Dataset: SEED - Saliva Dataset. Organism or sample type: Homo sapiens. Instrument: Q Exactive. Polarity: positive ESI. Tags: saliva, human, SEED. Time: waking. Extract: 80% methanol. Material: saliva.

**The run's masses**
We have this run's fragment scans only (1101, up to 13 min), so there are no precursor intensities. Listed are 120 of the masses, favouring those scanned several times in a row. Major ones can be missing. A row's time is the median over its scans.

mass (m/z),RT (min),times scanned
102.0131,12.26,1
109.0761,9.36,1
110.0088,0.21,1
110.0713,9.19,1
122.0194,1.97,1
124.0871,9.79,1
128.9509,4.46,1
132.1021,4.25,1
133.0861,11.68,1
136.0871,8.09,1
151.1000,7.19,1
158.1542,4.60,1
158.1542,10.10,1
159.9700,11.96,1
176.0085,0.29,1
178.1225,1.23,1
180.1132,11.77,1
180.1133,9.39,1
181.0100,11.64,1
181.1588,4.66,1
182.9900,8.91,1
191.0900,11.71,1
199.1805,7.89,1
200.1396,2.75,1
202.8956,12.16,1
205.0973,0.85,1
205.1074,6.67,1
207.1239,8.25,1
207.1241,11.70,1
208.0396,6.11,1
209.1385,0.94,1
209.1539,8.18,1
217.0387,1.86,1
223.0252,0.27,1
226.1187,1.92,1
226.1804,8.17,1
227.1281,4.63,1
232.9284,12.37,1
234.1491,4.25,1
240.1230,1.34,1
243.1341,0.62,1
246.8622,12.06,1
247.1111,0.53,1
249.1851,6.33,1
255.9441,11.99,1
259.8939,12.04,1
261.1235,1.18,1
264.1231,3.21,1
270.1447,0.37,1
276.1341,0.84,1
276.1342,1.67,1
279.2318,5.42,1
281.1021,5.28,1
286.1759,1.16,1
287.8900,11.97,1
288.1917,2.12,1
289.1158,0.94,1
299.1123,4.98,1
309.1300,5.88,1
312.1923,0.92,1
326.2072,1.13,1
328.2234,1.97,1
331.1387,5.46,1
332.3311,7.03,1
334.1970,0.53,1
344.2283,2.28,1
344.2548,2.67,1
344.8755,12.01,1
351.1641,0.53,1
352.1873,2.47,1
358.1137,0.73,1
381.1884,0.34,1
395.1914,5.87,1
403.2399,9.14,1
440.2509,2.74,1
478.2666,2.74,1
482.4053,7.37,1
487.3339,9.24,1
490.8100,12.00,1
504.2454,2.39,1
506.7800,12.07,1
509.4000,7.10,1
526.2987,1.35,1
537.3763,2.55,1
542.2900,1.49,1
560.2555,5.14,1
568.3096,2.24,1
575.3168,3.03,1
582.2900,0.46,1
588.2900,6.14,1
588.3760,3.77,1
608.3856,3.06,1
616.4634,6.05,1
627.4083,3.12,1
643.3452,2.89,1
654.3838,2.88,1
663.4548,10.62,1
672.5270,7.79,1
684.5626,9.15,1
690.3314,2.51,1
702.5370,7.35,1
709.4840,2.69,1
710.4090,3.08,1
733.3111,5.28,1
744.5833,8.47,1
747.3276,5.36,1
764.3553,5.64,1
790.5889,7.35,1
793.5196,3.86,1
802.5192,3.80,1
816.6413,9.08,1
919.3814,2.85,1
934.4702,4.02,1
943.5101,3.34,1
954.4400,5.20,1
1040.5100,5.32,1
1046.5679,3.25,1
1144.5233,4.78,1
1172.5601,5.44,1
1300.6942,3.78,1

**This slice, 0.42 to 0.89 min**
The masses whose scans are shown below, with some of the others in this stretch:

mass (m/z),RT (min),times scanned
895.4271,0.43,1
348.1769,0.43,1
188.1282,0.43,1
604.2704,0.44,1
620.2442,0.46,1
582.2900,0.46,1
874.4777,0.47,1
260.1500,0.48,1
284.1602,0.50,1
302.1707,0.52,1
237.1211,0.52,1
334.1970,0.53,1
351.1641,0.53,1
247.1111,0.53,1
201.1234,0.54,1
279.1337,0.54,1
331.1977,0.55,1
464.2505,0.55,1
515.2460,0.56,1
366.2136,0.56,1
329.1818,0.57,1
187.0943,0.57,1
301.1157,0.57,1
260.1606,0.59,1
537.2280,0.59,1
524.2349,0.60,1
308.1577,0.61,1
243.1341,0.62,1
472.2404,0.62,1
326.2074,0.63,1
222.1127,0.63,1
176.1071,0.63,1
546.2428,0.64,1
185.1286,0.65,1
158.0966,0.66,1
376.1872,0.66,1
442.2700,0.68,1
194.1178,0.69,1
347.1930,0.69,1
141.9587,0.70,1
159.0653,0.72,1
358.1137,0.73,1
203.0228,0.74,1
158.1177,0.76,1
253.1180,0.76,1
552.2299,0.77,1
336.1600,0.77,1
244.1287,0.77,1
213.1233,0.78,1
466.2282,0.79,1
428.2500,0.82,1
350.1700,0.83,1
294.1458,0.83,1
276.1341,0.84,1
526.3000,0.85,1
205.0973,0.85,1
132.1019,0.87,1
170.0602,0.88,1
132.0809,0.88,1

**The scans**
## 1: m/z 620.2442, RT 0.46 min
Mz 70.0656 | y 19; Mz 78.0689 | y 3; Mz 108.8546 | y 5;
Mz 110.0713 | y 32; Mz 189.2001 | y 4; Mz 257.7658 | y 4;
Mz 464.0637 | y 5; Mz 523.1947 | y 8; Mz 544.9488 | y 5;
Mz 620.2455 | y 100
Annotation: Ion C25H39KN7O9+, likely [M+K]+ of C25H39N7O9; structure open. Likely class: Polypeptides. Another ion of the same compound would help confirm this.
Peaks:
- 620.2455 = C25H39KN7O9+ (precursor)
- 110.0713 = C5H8N3+
- 70.0656 = C4H8N+

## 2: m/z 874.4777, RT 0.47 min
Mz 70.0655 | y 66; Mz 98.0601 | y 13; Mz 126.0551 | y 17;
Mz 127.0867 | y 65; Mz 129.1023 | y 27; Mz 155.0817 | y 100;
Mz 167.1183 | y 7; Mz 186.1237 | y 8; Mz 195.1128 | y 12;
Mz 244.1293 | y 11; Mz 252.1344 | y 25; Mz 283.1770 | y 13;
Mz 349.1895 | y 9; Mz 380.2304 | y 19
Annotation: Ion C40H64N11O11+, likely [M+H]+ of C40H63N11O11; structure open.
Peaks:
- 283.1770 = C13H23N4O3+
- 252.1344 = C12H18N3O3+
- 244.1293 = C10H18N3O4+
- 195.1128 = C10H15N2O2+
- 186.1237 = C8H16N3O2+
- 167.1183 = C9H15N2O+
- 155.0817 = C7H11N2O2+
- 129.1023 = C6H13N2O+
- 127.0867 = C6H11N2O+
- 126.0551 = C6H8NO2+
- 98.0601 = C5H8NO+
- 70.0655 = C4H8N+
Possible structures for C40H63N11O11 [M+H]+ (probability):
- NCCCCC(NC(=O)CNC(=O)C1CCCN1C(=O)C1CCCN1C(=O)C1CCCN1C(=O)C1CCCN1C(=O)CN)C(=O)N1CCCC1C(=O)NC(CCC(N)=O)C(=O)O (in silico): 0.14
- other: 0.86

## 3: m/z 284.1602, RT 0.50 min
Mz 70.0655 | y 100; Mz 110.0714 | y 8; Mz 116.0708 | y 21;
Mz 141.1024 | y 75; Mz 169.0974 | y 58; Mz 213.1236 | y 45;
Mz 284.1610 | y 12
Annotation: [M+H]+ of C13H21N3O4; probably Ala-Pro-Pro, CC(N)C(=O)N1CCCC1C(=O)N1CCCC1C(=O)O or a near isomer.
Peaks:
- 284.1610 = C13H22N3O4+ (precursor)
- 213.1236 = C10H17N2O3+ (loss of C3H5NO)
- 169.0974 = C8H13N2O2+ (loss of C5H9NO2)
- 141.1024 = C7H13N2O+ (loss of C6H9NO3)
- 116.0708 = C5H10NO2+ (loss of C8H12N2O2)
- 110.0714 = C5H8N3+ (loss of C8H14O4)
- 70.0655 = C4H8N+

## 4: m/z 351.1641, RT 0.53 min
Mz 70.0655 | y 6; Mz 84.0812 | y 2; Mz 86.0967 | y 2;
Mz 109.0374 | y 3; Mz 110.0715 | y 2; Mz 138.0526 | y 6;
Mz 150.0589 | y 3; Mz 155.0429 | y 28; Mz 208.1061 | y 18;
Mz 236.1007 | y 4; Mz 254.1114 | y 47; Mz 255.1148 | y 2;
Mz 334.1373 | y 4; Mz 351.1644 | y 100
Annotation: Tentatively Asn-Val-Pro, CC(C)C(NC(=O)C(N)CC(N)=O)C(=O)N1CCCC1C(=O)O or a related isomer (C14H24N4O5, [M+Na]+). Another ion of the same compound would help confirm this.
Peaks:
- 351.1644 = C14H24N4NaO5+ (precursor)
- 334.1373 = C14H21N3NaO5+ (loss of NH3)
- 254.1114 = C9H17N3NaO4+ (loss of C5H7NO)
- 236.1007 = C9H15N3NaO3+ (loss of C5H9NO2)
- 208.1061 = C8H15N3NaO2+ (loss of C6H9NO3)
- 155.0429 = C4H8N2NaO3+ (loss of C10H16N2O2)
- 138.0526 = C5H9NNaO2+
- 110.0715 = C5H8N3+
- 109.0374 = C3H6N2NaO+
- 86.0967 = C5H12N+
- 84.0812 = C5H10N+
- 70.0655 = C4H8N+

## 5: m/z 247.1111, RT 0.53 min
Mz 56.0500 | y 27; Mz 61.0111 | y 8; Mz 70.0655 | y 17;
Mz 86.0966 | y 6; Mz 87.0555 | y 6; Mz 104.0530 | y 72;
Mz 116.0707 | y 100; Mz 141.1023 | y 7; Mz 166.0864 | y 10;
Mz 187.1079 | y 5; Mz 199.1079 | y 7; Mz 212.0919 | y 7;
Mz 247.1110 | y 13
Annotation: [M+H]+ of C10H18N2O3S; probably Methionylproline, CSCCC(N)C(=O)N1CCCC1C(=O)O or a near isomer.
Peaks:
- 247.1110 = C10H19N2O3S+ (precursor)
- 199.1079 = C9H15N2O3+ (loss of CH4S)
- 187.1079 = C8H15N2O3+ (loss of C2H4S)
- 166.0864 = C9H12NO2+
- 141.1023 = C7H13N2O+ (loss of C3H6O2S)
- 116.0707 = C5H10NO2+ (loss of C5H9NOS)
- 104.0530 = C4H10NS+ (loss of C6H9NO3)
- 87.0555 = C3H7N2O+ (loss of C7H12O2S)
- 86.0966 = C5H12N+ (loss of C5H7NO3S)
- 70.0655 = C4H8N+ (loss of C6H11NO3S)
- 61.0111 = C2H5S+ (loss of C8H14N2O3)
- 56.0500 = C3H6N+ (loss of C7H13NO3S)

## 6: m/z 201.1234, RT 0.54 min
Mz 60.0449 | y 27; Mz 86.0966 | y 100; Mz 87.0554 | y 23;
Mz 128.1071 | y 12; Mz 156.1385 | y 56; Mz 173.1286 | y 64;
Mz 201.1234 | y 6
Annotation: Ion C9H17N2O3+, likely [M+H]+ of C9H16N2O3; structure open.
Peaks:
- 201.1234 = C9H17N2O3+ (precursor)
- 173.1286 = C8H17N2O2+ (loss of CO)
- 128.1071 = C7H14NO+ (loss of C2H3NO2)
- 87.0554 = C3H7N2O+ (loss of C6H10O2)
- 86.0966 = C5H12N+ (loss of C4H5NO3)
- 60.0449 = C2H6NO+ (loss of C7H11NO2)
Possible structures for C9H16N2O3 [M+H]+ (probability):
- Cyclo-(Ile-Ser), CCC(C)C1NC(=O)C(CO)NC1=O: 0.29
- CC(C)CC1N=C(O)C(CO)N=C1O: 0.19
- other: 0.52

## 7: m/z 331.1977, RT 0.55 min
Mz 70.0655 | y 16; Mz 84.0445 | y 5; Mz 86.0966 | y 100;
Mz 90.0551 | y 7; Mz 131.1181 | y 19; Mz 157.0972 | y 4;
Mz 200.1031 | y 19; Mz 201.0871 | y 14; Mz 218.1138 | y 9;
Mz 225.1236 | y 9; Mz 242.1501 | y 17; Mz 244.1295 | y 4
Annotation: Tentatively Leu-Gln-Ala, CC(C)CC(N)C(=O)NC(CCC(N)=O)C(=O)NC(C)C(=O)O or a related isomer (C14H26N4O5, [M+H]+).
Peaks:
- 244.1295 = C10H18N3O4+ (loss of C4H9NO)
- 242.1501 = C11H20N3O3+ (loss of C3H7NO2)
- 225.1236 = C11H17N2O3+ (loss of C3H10N2O2)
- 218.1138 = C8H16N3O4+ (loss of C6H11NO)
- 201.0871 = C8H13N2O4+ (loss of C6H14N2O)
- 200.1031 = C8H14N3O3+ (loss of C6H13NO2)
- 157.0972 = C7H13N2O2+ (loss of C7H14N2O3)
- 131.1181 = C6H15N2O+
- 90.0551 = C3H8NO2+
- 86.0966 = C5H12N+
- 84.0445 = C4H6NO+
- 70.0655 = C4H8N+

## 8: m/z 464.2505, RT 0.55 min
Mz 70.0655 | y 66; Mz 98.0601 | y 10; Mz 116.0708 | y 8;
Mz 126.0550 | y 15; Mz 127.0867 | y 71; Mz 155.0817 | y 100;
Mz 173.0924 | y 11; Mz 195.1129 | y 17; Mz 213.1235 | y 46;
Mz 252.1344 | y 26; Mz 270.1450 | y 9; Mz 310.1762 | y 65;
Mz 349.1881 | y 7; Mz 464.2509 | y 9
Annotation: [M+H]+ of C22H33N5O6; probably NCC(=O)N1CCCC1C(=O)N1CCCC1C(=O)N1CCCC1C(=O)N1CCCC1C(=O)O or a near isomer.
Peaks:
- 464.2509 = C22H34N5O6+ (precursor)
- 349.1881 = C17H25N4O4+ (loss of C5H9NO2)
- 310.1762 = C15H24N3O4+ (loss of C7H10N2O2)
- 270.1450 = C12H20N3O4+ (loss of C10H14N2O2)
- 252.1344 = C12H18N3O3+
- 213.1235 = C10H17N2O3+
- 195.1129 = C10H15N2O2+
- 173.0924 = C7H13N2O3+
- 155.0817 = C7H11N2O2+
- 127.0867 = C6H11N2O+
- 126.0550 = C6H8NO2+
- 116.0708 = C5H10NO2+
- 98.0601 = C5H8NO+
- 70.0655 = C4H8N+

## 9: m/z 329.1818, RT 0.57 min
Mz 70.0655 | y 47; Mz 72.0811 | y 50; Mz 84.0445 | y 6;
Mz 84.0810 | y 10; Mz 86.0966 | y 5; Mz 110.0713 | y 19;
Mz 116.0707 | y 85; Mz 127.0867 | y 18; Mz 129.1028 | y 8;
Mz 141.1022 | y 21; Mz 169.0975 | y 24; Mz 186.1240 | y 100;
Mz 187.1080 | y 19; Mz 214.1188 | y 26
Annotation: Appears at about the same time as scan 4, and together they fit one molecule, C14H24N4O5, as [M+Na]+ there and [M+H]+ here. Tentatively Asn-Val-Pro, CC(C)C(NC(=O)C(N)CC(N)=O)C(=O)N1CCCC1C(=O)O or a related isomer (C14H24N4O5, [M+H]+).
Peaks:
- 214.1188 = C9H16N3O3+ (loss of C5H9NO2)
- 187.1080 = C8H15N2O3+ (loss of C6H10N2O2)
- 186.1240 = C8H16N3O2+ (loss of C6H9NO3)
- 169.0975 = C8H13N2O2+ (loss of C6H12N2O3)
- 141.1022 = C7H13N2O+ (loss of C7H12N2O4)
- 129.1028 = C6H13N2O+
- 127.0867 = C6H11N2O+
- 116.0707 = C5H10NO2+
- 110.0713 = C5H8N3+
- 86.0966 = C5H12N+
- 84.0810 = C5H10N+
- 84.0445 = C4H6NO+
- 72.0811 = C4H10N+
- 70.0655 = C4H8N+

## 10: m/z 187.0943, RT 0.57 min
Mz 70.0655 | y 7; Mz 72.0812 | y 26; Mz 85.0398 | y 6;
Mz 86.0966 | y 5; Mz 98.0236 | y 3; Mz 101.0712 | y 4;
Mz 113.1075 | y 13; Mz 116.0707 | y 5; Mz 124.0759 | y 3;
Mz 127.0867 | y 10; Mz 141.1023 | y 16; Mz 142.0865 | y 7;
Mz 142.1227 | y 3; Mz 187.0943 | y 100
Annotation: Low-mass fragments fit 142.0865 C7H12NO2+, 141.1023 C7H13N2O+, 127.0867 C6H11N2O+, 116.0707 C5H10NO2+, 113.1075 C6H13N2+, 70.0655 C4H8N+.

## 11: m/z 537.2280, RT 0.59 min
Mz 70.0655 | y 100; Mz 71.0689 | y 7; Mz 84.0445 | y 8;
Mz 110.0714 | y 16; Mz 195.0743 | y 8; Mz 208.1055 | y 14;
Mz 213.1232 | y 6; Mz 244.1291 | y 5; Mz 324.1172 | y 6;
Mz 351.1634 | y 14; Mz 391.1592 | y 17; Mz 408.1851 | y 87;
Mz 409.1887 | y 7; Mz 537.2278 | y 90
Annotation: Ion formula probably C21H34N6NaO9+. Another ion of the same compound would help confirm this.
Peaks:
- 537.2278 = C21H34N6NaO9+ (precursor)
- 408.1851 = C16H27N5NaO6+ (loss of C5H7NO3)
- 324.1172 = C12H19N3NaO6+
- 244.1291 = C10H18N3O4+
- 213.1232 = C10H17N2O3+
- 208.1055 = C8H15N3NaO2+
- 195.0743 = C7H12N2NaO3+
- 110.0714 = C5H8N3+
- 84.0445 = C4H6NO+
- 70.0655 = C4H8N+

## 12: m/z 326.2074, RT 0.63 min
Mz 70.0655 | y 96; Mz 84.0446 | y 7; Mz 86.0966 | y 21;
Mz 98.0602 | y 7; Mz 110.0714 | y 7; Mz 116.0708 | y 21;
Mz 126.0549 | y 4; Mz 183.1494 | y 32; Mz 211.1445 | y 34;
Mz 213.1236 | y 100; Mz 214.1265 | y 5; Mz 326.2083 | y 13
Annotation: Tentatively Ile-Pro-Pro, CCC(C)C(N)C(=O)N1CCCC1C(=O)N1CCCC1C(=O)O or a related isomer (C16H27N3O4, [M+H]+).
Peaks:
- 326.2083 = C16H28N3O4+ (precursor)
- 213.1236 = C10H17N2O3+ (loss of C6H11NO)
- 211.1445 = C11H19N2O2+ (loss of C5H9NO2)
- 183.1494 = C10H19N2O+ (loss of C6H9NO3)
- 126.0549 = C6H8NO2+
- 116.0708 = C5H10NO2+
- 110.0714 = C5H8N3+
- 98.0602 = C5H8NO+
- 86.0966 = C5H12N+
- 84.0446 = C4H6NO+
- 70.0655 = C4H8N+

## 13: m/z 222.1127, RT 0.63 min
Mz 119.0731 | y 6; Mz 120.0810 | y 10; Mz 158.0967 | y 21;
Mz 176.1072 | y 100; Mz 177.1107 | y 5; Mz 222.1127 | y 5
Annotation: [M+H]+ of C12H15NO3; best candidate, uncertain: 2-(2-oxopropylamino)-3-phenylpropanoic acid, CC(=O)CNC(Cc1ccccc1)C(=O)O.
Peaks:
- 222.1127 = C12H16NO3+ (precursor)
- 176.1072 = C11H14NO+ (loss of CH2O2)
- 158.0967 = C11H12N+ (loss of CH2O2 + H2O)
- 120.0810 = C8H10N+ (loss of C4H6O3)
Possible structures for C12H15NO3 [M+H]+ (probability):
- 2-(2-oxopropylamino)-3-phenylpropanoic acid, CC(=O)CNC(Cc1ccccc1)C(=O)O: 0.55
- other: 0.45

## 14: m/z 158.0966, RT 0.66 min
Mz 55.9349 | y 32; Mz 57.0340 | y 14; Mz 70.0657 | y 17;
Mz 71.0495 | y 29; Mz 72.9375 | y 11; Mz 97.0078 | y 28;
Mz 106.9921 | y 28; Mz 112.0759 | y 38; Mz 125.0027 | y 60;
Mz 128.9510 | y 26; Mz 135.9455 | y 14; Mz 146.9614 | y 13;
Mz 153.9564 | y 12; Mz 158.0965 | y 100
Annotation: The ion is C11H12N+. Another ion of the same compound would help confirm this. Much of the strong signal is not assigned to this ion.

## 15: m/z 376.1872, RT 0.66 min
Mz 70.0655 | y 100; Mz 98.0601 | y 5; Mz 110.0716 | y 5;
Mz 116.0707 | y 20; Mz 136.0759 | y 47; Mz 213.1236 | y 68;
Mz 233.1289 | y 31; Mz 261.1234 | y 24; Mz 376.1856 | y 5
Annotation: [M+H]+ of C19H25N3O5; probably Tyr-Pro-Pro, NC(Cc1ccc(O)cc1)C(=O)N1CCCC1C(=O)N1CCCC1C(=O)O or a near isomer.
Peaks:
- 376.1856 = C19H26N3O5+ (precursor)
- 261.1234 = C14H17N2O3+ (loss of C5H9NO2)
- 233.1289 = C13H17N2O2+ (loss of C6H9NO3)
- 213.1236 = C10H17N2O3+ (loss of C9H9NO2)
- 136.0759 = C8H10NO+
- 116.0707 = C5H10NO2+
- 110.0716 = C5H8N3+
- 98.0601 = C5H8NO+
- 70.0655 = C4H8N+

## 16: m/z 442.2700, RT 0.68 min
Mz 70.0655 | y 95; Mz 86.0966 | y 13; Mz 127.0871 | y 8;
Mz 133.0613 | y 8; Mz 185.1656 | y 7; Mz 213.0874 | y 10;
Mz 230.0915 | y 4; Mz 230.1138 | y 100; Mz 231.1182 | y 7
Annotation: Ion formula probably C25H36N3O4+. This spectrum alone may not be enough to confirm it.
Peaks:
- 230.1138 = C9H16N3O4+
- 213.0874 = C9H13N2O4+
- 185.1656 = C10H21N2O+
- 133.0613 = C4H9N2O3+
- 127.0871 = C6H11N2O+
- 86.0966 = C5H12N+
- 70.0655 = C4H8N+

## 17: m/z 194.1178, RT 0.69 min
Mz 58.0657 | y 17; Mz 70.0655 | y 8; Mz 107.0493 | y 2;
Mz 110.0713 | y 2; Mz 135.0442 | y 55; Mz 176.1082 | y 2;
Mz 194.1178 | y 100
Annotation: [M]+ of C11H16NO2; best candidate, uncertain: (4-carboxyphenyl)methyl-trimethylazanium, C[N+](C)(C)Cc1ccc(C(=O)O)cc1.
Peaks:
- 194.1178 = C11H16NO2+ (precursor)
- 135.0442 = C8H7O2+ (loss of C3H9N)
- 107.0493 = C7H7O+ (loss of C4H9NO)
- 70.0655 = C4H8N+ (loss of C7H8O2)
- 58.0657 = C3H8N+ (loss of C8H8O2)
Possible structures for C11H16NO2 [M]+ (probability):
- (4-carboxyphenyl)methyl-trimethylazanium, C[N+](C)(C)Cc1ccc(C(=O)O)cc1: 0.56
- (3-carboxyphenyl)methyl-trimethylazanium, C[N+](C)(C)Cc1cccc(C(=O)O)c1: 0.06
- other: 0.38

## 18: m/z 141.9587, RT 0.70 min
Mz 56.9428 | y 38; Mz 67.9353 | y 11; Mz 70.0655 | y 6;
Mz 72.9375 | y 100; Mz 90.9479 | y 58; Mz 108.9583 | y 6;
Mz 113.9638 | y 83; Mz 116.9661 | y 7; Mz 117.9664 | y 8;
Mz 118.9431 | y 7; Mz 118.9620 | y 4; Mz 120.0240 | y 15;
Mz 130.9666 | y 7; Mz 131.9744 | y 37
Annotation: Reads as inorganic or metal-containing ion.

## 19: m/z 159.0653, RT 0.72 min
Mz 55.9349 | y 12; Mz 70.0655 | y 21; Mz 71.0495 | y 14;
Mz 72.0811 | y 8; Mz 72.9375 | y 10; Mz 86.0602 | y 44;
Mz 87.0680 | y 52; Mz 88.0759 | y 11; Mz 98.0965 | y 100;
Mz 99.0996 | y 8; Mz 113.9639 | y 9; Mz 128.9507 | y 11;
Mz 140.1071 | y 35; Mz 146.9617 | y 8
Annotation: Low-mass fragments fit 86.0602 C4H8NO+, 71.0495 C4H7O+.

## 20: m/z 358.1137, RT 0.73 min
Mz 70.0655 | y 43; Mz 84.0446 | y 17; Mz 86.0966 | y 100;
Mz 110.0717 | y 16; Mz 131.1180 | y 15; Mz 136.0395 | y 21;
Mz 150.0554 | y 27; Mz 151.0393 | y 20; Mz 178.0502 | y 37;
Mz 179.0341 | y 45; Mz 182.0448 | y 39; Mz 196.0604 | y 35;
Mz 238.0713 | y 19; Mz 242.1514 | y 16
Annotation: The ion is C15H20NO9+. A better scan would help confirm this.
Peaks:
- 238.0713 = C11H12NO5+ (loss of C4H8O4)
- 196.0604 = C9H10NO4+ (loss of C6H10O5)
- 182.0448 = C8H8NO4+ (loss of C7H12O5)
- 179.0341 = C9H7O4+ (loss of C6H13NO5)
- 178.0502 = C9H8NO3+ (loss of C6H12O6)
- 151.0393 = C8H7O3+
- 150.0554 = C8H8NO2+
- 136.0395 = C7H6NO2+
- 86.0966 = C5H12N+
- 84.0446 = C4H6NO+
- 70.0655 = C4H8N+

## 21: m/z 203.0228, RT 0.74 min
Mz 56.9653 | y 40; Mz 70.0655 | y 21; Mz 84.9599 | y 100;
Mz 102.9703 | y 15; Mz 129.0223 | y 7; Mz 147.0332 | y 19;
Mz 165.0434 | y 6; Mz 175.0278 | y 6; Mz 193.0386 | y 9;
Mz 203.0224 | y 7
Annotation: Reads as calcium adduct ion (CaC6H11O5+).

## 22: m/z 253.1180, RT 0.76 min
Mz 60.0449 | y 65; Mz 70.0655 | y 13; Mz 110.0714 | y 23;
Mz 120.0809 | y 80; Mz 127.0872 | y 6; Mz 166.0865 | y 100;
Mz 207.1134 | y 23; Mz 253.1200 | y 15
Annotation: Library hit: Ser-phe; C12H16N2O4; [M+H]+; C(=O)(O)C(Cc1ccccc1)NC(=O)C(N)CO.
Peaks:
- 253.1200 = C12H17N2O4+ (precursor)
- 207.1134 = C11H15N2O2+ (loss of CH2O2)
- 166.0865 = C9H12NO2+ (piece *NC(Cc1ccccc1)C(=O)O)
- 120.0809 = C8H10N+ phenylalanine immonium
- 70.0655 = C4H8N+ (loss of C8H9NO4)
- 60.0449 = C2H6NO+ (loss of C10H11NO3)

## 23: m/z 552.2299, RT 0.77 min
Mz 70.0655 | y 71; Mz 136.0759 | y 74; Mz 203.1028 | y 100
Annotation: Tentatively CC(NC(=O)C(N)CC(=O)O)C(=O)NC(Cc1ccc(O)cc1)C(=O)N1CCCC1C(=O)NC(CO)C(=O)O or a related isomer (C24H33N5O10, [M+H]+). Likely class: Polypeptides.
Peaks:
- 203.1028 = C8H15N2O4+
- 136.0759 = C8H10NO+
- 70.0655 = C4H8N+
Possible structures for C24H33N5O10 [M+H]+ (probability):
- CC(NC(=O)C(N)CC(=O)O)C(=O)NC(Cc1ccc(O)cc1)C(=O)N1CCCC1C(=O)NC(CO)C(=O)O: 0.24
- NCC(=O)NC(CCC(=O)O)C(=O)NC(Cc1ccc(O)cc1)C(=O)N1CCCC1C(=O)NC(CO)C(=O)O (in silico): 0.03
- other: 0.73

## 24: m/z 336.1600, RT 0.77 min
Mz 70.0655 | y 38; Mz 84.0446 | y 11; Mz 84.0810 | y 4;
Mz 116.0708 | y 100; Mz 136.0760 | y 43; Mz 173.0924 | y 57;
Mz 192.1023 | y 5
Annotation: Low-mass fragments fit 173.0924 C7H13N2O3+, 136.0760 C8H10NO+, 116.0708 C5H10NO2+, 84.0446 C4H6NO+, 70.0655 C4H8N+.

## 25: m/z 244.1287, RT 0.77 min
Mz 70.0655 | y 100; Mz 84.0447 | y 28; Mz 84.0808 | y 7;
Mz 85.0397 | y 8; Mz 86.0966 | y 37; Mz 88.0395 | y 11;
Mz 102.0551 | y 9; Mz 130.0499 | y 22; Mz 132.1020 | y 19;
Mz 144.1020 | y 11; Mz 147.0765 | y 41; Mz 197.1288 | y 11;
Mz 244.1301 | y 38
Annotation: [M+H]+ of C10H17N3O4; probably Pro-Gln, NC(=O)CCC(NC(=O)C1CCCN1)C(=O)O or a near isomer. Likely class: Carboxylic acids and derivatives.
Peaks:
- 244.1301 = C10H18N3O4+ (precursor)
- 147.0765 = C5H11N2O3+ (loss of C5H7NO)
- 144.1020 = C7H14NO2+ (loss of C3H4N2O2)
- 132.1020 = C6H14NO2+ (loss of C4H4N2O2)
- 130.0499 = C5H8NO3+ (loss of C5H10N2O)
- 102.0551 = C4H8NO2+ (loss of C6H10N2O2)
- 88.0395 = C3H6NO2+ (loss of C7H12N2O2)
- 86.0966 = C5H12N+ (loss of C5H6N2O4)
- 85.0397 = C3H5N2O+ (loss of C7H13NO3)
- 84.0808 = C5H10N+ (loss of C5H8N2O4)
- 84.0447 = C4H6NO+ (loss of C6H12N2O3)
- 70.0655 = C4H8N+ (loss of C6H10N2O4)

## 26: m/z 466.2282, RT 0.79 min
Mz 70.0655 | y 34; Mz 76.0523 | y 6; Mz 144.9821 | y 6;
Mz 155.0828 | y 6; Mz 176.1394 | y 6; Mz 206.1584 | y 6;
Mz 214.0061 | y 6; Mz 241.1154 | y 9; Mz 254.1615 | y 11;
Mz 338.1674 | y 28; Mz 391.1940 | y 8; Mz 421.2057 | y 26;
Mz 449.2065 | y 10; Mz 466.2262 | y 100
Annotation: Ion formula probably C19H33N5NaO7+. Another ion of the same compound would help confirm this.
Peaks:
- 466.2262 = C19H33N5NaO7+ (precursor)
- 421.2057 = C18H30N4NaO6+ (loss of CH3NO)
- 338.1674 = C11H24N5O7+ (loss of C8H9Na)
- 254.1615 = C11H20N5O2+
- 176.1394 = C7H18N3O2+
- 70.0655 = C4H8N+

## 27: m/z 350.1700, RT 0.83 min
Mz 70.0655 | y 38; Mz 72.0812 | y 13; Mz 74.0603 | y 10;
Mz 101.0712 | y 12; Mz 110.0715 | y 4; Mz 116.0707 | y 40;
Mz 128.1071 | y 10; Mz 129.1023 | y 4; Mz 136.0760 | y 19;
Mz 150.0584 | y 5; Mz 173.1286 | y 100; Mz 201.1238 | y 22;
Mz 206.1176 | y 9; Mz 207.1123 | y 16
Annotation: Low-mass fragments fit 173.1286 C8H17N2O2+, 136.0760 C8H10NO+, 128.1071 C7H14NO+, 116.0707 C5H10NO2+, 101.0712 C4H9N2O+, 74.0603 C3H8NO+, 72.0812 C4H10N+, 70.0655 C4H8N+.

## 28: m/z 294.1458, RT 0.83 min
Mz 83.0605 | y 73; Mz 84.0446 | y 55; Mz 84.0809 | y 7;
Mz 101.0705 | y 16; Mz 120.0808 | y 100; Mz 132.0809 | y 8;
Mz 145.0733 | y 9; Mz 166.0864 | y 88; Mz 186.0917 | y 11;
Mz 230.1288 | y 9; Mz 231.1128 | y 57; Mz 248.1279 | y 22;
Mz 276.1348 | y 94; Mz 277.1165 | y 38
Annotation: Tentatively Gln-Phe, NC(=O)CCC(N)C(=O)NC(Cc1ccccc1)C(=O)O or a related isomer (C14H19N3O4, [M+H]+). Likely class: Carboxylic acids and derivatives.
Peaks:
- 276.1348 = C14H18N3O3+ (loss of H2O)
- 231.1128 = C13H15N2O2+ (loss of CH5NO2)
- 230.1288 = C13H16N3O+ (loss of CH2O2 + H2O)
- 186.0917 = C12H12NO+ (loss of C2H8N2O3)
- 166.0864 = C9H12NO2+ (loss of C5H8N2O2)
- 132.0809 = C9H10N+ (loss of C5H10N2O4)
- 120.0808 = C8H10N+ (loss of C6H10N2O4)
- 101.0705 = C4H9N2O+ (loss of C10H11NO3)
- 84.0809 = C5H10N+
- 84.0446 = C4H6NO+
- 83.0605 = C4H7N2+

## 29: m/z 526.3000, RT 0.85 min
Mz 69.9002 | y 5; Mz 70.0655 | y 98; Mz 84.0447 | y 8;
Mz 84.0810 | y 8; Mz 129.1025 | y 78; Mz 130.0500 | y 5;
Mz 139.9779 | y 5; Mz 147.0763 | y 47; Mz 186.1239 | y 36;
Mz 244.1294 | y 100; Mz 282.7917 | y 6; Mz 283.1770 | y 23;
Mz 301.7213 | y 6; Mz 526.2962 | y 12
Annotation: Ion C23H40N7O7+, likely [M+H]+ of C23H39N7O7; structure open.
Peaks:
- 526.2962 = C23H40N7O7+ (precursor)
- 283.1770 = C13H23N4O3+
- 244.1294 = C10H18N3O4+
- 186.1239 = C8H16N3O2+
- 147.0763 = C5H11N2O3+
- 130.0500 = C5H8NO3+
- 129.1025 = C6H13N2O+
- 84.0810 = C5H10N+
- 84.0447 = C4H6NO+
- 70.0655 = C4H8N+
Possible structures for C23H39N7O7 [M+H]+ (probability):
- NCCCCC(NC(=O)CNC(=O)C1CCCN1)C(=O)N1CCCC1C(=O)NC(CCC(N)=O)C(=O)O (in silico): 0.17
- NCCCCC(NC(=O)C1CCCN1C(=O)CN)C(=O)N1CCCC1C(=O)NC(CCC(N)=O)C(=O)O (in silico): 0.03
- other: 0.80

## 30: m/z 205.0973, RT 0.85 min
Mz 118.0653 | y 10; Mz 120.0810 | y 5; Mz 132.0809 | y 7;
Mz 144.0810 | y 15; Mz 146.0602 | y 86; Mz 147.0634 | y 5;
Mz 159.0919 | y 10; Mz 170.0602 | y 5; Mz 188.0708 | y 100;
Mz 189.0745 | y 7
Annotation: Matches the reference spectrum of Tryptophan. Formula C11H12N2O2, ion [M+H]+, structure NC(Cc1c[nH]c2ccccc12)C(=O)O. The spectrum does not separate it from O=C(O)CNCc1c[nH]c2ccccc12.
Peaks:
- 188.0708 = C11H10NO2+ (loss of NH3)
- 170.0602 = C11H8NO+ (loss of H2O + NH3)
- 159.0919 = C10H11N2+ (loss of CH2O2)
- 146.0602 = C9H8NO+ (loss of C2H5NO)
- 144.0810 = C10H10N+ (loss of CH3NO2)
- 132.0809 = C9H10N+ (loss of C2H3NO2)
- 118.0653 = C8H8N+ (loss of C3H5NO2)

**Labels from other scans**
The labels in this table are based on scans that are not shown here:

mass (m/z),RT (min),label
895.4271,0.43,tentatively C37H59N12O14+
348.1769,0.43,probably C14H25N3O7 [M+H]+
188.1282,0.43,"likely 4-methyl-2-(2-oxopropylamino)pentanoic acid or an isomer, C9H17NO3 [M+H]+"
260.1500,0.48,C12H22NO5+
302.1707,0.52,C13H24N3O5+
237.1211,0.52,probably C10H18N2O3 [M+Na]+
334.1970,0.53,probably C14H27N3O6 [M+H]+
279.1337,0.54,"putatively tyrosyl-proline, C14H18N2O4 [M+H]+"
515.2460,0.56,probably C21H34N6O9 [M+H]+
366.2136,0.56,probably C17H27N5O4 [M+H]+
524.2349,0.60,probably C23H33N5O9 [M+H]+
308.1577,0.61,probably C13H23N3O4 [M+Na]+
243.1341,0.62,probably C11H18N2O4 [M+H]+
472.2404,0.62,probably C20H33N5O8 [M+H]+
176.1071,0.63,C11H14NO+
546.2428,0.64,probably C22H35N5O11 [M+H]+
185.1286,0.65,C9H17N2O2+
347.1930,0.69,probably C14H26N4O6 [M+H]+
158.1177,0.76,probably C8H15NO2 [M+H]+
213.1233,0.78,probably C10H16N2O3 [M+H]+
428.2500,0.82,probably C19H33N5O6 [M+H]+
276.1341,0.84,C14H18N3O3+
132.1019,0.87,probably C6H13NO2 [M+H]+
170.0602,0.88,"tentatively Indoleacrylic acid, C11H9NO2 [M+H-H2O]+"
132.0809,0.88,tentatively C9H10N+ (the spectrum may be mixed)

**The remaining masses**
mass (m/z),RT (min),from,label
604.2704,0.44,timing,probably [M+Na]+ of the molecule that gives 620.2442 (C25H39N7O9)
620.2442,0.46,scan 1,probably C25H39N7O9 [M+K]+
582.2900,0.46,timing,probably [M+H]+ of the molecule that gives 620.2442 (C25H39N7O9)
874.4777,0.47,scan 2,probably C40H63N11O11 [M+H]+
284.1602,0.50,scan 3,"likely Ala-Pro-Pro or an isomer, C13H21N3O4 [M+H]+"
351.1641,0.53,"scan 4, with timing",probably [M+Na]+ of the molecule that gives 329.1818 (tentatively Asn-Val-Pro or an isomer)
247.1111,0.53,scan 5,"likely Methionylproline or an isomer, C10H18N2O3S [M+H]+"
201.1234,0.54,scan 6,probably C9H16N2O3 [M+H]+
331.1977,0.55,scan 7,"tentatively Leu-Gln-Ala or an isomer, C14H26N4O5 [M+H]+"
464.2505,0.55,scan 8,"likely NCC(=O)N1CCCC1C(=O)N1CCCC1C(=O)N1CCCC1C(=O)N1CCCC1C(=O)O or an isomer, C22H33N5O6 [M+H]+"
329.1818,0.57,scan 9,"tentatively Asn-Val-Pro or an isomer, C14H24N4O5 [M+H]+"
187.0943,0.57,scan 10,no label
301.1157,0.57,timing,probably [M+Na]+ of the molecule that gives 279.1337 (putatively tyrosyl-proline)
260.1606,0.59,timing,probably [M+NH4]+ of the molecule that gives 243.1341 (C11H18N2O4)
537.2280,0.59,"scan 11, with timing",probably [M+Na]+ of the molecule that gives 515.2460 (C21H34N6O9)
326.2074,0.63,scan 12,"tentatively Ile-Pro-Pro or an isomer, C16H27N3O4 [M+H]+"
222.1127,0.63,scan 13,"tentatively 2-(2-oxopropylamino)-3-phenylpropanoic acid, C12H15NO3 [M+H]+"
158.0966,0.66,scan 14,probably C11H12N+ (the spectrum may be mixed)
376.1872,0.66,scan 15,"likely Tyr-Pro-Pro or an isomer, C19H25N3O5 [M+H]+"
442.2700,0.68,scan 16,tentatively C25H36N3O4+
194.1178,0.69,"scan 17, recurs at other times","tentatively (4-carboxyphenyl)methyl-trimethylazanium, C11H16NO2 [M]+, usually a lab contaminant (perhaps background, or a peak's tail)"
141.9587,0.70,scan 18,probably an inorganic or metal-containing ion
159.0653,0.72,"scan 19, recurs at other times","no label (perhaps background, or a peak's tail)"
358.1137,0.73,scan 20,probably C15H20NO9+
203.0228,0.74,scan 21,probably a calcium adduct ion
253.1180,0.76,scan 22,"putatively Ser-phe, C12H16N2O4 [M+H]+"
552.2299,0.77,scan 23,"tentatively CC(NC(=O)C(N)CC(=O)O)C(=O)NC(Cc1ccc(O)cc1)C(=O)N1CCCC1C(=O)NC(CO)C(=O)O or an isomer, C24H33N5O10 [M+H]+"
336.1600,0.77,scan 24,no label
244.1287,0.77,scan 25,"likely Pro-Gln or an isomer, C10H17N3O4 [M+H]+"
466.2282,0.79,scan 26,tentatively C19H33N5NaO7+
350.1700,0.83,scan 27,no label
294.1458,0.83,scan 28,"tentatively Gln-Phe or an isomer, C14H19N3O4 [M+H]+"
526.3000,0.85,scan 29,probably C23H39N7O7 [M+H]+
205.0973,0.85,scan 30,"putatively Tryptophan or an isomer, C11H12N2O2 [M+H]+"

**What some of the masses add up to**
- At 0.46 min, 3 masses probably come from one molecule, C25H39N7O9: 620.2442 [M+K]+, 582.2900 [M+H]+ and 604.2704 [M+Na]+.
- At 0.54 min, 2 masses probably come from one molecule, putatively tyrosyl-proline (C14H18N2O4): 279.1337 [M+H]+ and 301.1157 [M+Na]+.
- At 0.56 min, 2 masses probably come from one molecule, C21H34N6O9: 515.2460 [M+H]+ and 537.2280 [M+Na]+.
- At 0.57 min, 2 masses probably come from one molecule, tentatively Asn-Val-Pro or an isomer (C14H24N4O5): 329.1818 [M+H]+ and 351.1641 [M+Na]+.
- At 0.62 min, 2 masses probably come from one molecule, C11H18N2O4: 243.1341 [M+H]+ and 260.1606 [M+NH4]+.